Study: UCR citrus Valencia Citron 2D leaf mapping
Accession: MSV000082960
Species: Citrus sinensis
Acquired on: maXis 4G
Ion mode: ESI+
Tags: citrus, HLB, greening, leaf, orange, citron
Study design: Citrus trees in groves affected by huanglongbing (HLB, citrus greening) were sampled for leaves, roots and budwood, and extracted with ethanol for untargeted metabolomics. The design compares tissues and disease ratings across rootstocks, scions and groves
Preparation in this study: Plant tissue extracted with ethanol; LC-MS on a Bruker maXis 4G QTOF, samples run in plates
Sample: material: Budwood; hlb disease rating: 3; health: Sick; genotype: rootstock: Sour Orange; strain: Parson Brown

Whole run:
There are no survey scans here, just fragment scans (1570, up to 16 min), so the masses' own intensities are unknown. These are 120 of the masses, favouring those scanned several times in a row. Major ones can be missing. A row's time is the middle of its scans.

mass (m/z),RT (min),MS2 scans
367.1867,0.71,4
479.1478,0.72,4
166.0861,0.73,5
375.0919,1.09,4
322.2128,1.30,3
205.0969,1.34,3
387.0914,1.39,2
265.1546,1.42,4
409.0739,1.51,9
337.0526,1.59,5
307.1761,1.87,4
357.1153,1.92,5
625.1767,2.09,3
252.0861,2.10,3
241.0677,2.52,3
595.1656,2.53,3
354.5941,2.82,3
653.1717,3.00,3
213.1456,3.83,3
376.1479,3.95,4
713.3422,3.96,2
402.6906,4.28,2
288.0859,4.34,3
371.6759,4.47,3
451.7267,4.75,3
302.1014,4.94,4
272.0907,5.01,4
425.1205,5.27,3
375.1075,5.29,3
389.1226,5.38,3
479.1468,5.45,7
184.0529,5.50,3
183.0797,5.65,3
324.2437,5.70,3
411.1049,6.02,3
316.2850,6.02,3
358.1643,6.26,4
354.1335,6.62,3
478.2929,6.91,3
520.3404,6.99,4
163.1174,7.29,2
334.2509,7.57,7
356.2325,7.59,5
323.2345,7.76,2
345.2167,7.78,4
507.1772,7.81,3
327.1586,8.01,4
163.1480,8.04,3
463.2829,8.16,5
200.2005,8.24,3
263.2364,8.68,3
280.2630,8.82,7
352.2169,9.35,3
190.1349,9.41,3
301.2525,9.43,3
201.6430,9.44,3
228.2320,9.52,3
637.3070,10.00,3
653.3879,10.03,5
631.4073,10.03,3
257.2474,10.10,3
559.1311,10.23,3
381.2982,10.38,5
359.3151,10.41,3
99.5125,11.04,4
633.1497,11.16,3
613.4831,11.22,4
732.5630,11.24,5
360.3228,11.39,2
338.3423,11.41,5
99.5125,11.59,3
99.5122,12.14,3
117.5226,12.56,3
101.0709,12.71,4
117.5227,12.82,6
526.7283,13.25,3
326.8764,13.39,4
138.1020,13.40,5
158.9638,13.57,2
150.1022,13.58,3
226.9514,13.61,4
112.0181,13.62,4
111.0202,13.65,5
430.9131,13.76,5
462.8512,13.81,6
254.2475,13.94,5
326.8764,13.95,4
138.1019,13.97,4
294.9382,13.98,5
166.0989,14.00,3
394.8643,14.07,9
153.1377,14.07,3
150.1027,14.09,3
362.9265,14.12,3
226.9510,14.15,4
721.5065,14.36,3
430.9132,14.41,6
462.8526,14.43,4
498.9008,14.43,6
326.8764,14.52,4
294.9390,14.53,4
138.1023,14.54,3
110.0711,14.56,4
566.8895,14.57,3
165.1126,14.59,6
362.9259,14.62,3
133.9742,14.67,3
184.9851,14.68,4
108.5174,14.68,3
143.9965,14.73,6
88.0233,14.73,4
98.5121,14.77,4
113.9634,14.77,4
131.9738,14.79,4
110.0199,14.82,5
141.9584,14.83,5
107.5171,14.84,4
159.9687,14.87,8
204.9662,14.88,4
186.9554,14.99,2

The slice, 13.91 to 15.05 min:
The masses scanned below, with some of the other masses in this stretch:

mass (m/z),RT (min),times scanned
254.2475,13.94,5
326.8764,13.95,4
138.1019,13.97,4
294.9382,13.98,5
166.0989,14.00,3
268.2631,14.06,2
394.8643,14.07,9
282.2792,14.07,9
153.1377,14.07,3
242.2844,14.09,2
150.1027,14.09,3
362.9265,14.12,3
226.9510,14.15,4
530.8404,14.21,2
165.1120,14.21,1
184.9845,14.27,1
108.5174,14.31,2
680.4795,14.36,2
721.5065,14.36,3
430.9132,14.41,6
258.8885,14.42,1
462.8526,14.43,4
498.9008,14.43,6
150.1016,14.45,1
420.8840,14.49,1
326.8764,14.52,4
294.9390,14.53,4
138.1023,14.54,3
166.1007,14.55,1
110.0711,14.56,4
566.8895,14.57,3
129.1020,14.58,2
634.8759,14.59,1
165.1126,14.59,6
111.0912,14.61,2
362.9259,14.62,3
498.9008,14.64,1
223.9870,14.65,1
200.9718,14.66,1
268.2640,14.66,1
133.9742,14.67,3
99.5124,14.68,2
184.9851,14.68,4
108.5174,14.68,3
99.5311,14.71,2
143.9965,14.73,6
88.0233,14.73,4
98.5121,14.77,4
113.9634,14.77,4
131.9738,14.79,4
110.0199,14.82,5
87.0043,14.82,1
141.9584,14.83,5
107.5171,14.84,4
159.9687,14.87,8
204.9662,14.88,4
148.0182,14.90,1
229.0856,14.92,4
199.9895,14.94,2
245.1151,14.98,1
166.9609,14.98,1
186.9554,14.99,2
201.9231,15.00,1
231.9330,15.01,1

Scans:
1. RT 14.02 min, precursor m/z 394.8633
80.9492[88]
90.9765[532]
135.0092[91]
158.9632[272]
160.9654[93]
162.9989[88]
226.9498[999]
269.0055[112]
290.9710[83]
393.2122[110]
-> Likely salt cluster ion: C3H7O8Cl2Na5K+. A better scan would help confirm this. Estimated probability 0.94.

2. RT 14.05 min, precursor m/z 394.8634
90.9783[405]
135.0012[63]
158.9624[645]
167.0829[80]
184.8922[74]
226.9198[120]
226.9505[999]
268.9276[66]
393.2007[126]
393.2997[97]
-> Reads as inorganic or metal-containing ion. Estimated probability 0.80.

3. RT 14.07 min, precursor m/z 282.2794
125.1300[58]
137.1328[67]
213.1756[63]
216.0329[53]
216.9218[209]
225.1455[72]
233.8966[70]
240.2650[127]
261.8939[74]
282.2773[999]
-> Ion formula probably C18H36NO+.

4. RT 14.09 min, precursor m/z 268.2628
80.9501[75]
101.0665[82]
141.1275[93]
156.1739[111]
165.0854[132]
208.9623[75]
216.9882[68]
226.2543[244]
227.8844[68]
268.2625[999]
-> Composition C17H34NO+; not identified further. A better scan would help confirm this.

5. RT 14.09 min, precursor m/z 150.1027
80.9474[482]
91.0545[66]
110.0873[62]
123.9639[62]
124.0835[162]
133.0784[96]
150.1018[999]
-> Composition C8H12N3+; not identified further. A better scan would help confirm this.

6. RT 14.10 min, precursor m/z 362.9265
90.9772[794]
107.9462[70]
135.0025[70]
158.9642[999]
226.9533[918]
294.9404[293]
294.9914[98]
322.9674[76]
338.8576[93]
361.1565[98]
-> Reads as salt cluster ion. Estimated probability 0.80.

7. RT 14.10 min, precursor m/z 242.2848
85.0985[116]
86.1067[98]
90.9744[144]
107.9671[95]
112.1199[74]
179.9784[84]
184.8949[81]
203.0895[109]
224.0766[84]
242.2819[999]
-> Ion formula probably C16H36N+. A better scan would help confirm this.

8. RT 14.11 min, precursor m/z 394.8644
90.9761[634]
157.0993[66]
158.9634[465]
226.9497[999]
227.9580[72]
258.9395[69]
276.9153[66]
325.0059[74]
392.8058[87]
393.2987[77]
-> Reads as inorganic or metal-containing ion. Estimated probability 0.80.

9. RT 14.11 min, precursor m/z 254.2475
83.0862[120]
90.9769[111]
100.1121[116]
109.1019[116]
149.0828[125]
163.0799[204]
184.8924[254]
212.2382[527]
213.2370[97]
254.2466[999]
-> C16H32NO+; most likely C16H31NO as [M+H]+. No structure assigned.

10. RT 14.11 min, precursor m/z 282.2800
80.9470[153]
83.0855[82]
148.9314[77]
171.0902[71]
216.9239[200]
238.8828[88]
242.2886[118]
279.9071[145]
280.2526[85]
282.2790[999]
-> Ion formula probably C18H36NO+. A better scan would help confirm this.

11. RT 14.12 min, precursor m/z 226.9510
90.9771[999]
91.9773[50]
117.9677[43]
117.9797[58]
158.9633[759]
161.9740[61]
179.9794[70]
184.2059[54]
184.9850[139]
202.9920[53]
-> Reads as salt cluster ion. Estimated probability 0.80.

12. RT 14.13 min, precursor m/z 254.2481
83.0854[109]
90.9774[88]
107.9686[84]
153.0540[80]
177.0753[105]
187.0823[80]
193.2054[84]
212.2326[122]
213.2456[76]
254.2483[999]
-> Ion formula probably C16H32NO+. A better scan would help confirm this.

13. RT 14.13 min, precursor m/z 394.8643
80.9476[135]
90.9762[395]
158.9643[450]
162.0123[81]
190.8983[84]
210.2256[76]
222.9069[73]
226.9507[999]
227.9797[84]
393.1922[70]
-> Reads as inorganic or metal-containing ion. Estimated probability 0.80.

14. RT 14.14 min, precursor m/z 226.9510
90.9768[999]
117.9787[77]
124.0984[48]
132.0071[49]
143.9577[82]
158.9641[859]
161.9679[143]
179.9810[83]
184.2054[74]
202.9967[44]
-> Reads as salt cluster ion. Estimated probability 0.80.

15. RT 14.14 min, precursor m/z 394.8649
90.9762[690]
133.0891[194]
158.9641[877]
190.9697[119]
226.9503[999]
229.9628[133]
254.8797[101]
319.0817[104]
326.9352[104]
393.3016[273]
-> Reads as inorganic or metal-containing ion. Estimated probability 0.80.

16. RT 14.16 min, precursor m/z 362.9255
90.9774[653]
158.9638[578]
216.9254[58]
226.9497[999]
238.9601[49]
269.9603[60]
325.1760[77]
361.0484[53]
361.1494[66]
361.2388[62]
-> Reads as salt cluster ion. Estimated probability 0.80.

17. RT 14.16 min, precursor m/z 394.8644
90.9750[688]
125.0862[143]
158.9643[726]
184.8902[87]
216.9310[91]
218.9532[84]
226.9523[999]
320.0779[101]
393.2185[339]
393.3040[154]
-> Reads as inorganic or metal-containing ion. Estimated probability 0.80.

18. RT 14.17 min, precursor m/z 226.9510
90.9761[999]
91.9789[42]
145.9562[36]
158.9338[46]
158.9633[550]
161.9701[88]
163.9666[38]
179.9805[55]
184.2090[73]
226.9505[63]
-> Reads as salt cluster ion. A better scan would help confirm this. Estimated probability 0.78.

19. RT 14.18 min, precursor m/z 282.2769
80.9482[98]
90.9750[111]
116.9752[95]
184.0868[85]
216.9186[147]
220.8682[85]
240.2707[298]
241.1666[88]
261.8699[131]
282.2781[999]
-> Ion formula probably C18H36NO+. A better scan would help confirm this.

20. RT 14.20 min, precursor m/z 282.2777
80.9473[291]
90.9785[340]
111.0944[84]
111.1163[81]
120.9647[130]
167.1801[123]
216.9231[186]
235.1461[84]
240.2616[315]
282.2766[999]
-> Ion formula probably C18H36NO+. A better scan would help confirm this.

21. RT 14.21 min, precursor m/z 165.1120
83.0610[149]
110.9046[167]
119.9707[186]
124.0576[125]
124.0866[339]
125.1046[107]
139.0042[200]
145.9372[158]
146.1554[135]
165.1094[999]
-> By mass alone: 83.0610 C4H7N2+.

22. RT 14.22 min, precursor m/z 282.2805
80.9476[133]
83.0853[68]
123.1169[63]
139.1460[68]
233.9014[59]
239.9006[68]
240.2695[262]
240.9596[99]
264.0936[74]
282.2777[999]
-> Composition C18H36NO+; not identified further. A better scan would help confirm this.

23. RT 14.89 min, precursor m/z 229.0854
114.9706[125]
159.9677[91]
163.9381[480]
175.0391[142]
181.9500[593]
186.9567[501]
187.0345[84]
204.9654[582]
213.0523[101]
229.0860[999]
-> C14H13O3+; most likely C14H12O3 as [M+H]+. No structure assigned. Much of the strong signal is not assigned to this ion.

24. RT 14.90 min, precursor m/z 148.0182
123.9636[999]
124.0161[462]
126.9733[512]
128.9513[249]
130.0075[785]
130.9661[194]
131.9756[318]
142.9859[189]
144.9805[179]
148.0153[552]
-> Reads as inorganic or metal-containing ion. A better scan would help confirm this. Estimated probability 0.75.

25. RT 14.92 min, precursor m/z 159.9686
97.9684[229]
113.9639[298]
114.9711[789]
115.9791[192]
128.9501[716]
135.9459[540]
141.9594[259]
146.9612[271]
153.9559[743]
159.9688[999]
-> Reads as inorganic or metal-containing ion. Estimated probability 0.80.

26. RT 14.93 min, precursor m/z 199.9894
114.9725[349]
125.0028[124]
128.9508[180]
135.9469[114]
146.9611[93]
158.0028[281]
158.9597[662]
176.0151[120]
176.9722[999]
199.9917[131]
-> Reads as inorganic or metal-containing ion. Estimated probability 0.80.

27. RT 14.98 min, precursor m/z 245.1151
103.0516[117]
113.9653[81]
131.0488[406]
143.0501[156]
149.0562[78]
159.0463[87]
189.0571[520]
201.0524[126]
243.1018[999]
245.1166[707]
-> Ion formula probably C15H17O3+.

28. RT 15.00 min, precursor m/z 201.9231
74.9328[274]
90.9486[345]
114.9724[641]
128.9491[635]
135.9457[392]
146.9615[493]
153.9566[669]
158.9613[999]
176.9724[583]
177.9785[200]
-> Reads as inorganic or metal-containing ion. A better scan would help confirm this. Estimated probability 0.78.

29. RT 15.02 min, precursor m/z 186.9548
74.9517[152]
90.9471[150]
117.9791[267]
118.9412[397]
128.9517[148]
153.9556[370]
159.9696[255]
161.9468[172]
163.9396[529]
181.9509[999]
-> Reads as inorganic or metal-containing ion. A better scan would help confirm this. Estimated probability 0.76.

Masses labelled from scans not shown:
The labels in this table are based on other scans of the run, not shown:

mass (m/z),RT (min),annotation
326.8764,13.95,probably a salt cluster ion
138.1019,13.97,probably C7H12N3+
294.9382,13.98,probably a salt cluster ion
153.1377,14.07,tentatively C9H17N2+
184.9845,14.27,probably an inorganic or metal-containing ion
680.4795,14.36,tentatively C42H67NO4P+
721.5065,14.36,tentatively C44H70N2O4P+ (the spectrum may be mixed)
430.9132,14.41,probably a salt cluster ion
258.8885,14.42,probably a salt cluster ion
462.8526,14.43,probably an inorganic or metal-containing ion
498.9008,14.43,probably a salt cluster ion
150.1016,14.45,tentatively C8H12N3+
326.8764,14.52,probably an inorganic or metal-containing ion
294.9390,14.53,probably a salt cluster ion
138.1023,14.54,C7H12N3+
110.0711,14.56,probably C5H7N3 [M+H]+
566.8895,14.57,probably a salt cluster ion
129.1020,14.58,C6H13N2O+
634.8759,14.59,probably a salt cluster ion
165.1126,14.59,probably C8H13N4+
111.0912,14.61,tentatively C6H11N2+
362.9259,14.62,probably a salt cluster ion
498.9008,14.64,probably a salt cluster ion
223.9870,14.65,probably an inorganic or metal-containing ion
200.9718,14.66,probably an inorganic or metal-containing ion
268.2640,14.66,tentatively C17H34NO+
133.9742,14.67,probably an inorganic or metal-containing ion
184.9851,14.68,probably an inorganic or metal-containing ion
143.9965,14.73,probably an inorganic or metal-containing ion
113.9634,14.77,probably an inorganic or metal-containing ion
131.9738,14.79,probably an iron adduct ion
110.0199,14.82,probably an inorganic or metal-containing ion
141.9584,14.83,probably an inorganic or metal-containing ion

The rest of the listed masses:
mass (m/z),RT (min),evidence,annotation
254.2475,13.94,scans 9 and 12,probably C16H31NO [M+H]+
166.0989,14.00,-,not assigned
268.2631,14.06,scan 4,probably C17H34NO+
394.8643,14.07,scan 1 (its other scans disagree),probably a salt cluster ion
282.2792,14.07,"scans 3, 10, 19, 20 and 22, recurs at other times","tentatively C18H36NO+ (perhaps background, or a peak's tail)"
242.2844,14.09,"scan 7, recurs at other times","tentatively C16H36N+ (perhaps background, or a peak's tail)"
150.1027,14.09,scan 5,probably C8H12N3+
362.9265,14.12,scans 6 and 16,probably a salt cluster ion
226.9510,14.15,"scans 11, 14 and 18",probably a salt cluster ion
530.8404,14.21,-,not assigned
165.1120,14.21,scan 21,not assigned
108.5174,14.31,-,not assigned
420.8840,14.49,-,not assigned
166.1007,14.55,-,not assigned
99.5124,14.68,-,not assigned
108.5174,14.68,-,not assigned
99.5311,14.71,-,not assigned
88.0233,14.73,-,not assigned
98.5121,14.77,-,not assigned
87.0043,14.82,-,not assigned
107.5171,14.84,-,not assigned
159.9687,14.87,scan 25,probably an inorganic or metal-containing ion
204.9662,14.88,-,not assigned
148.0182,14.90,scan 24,probably an inorganic or metal-containing ion
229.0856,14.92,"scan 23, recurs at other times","probably C14H12O3 [M+H]+ (the spectrum may be mixed) (perhaps background, or a peak's tail)"
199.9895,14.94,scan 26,probably an inorganic or metal-containing ion
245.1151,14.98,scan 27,tentatively C15H17O3+
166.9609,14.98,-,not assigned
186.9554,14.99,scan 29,probably an inorganic or metal-containing ion
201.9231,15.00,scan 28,probably an inorganic or metal-containing ion
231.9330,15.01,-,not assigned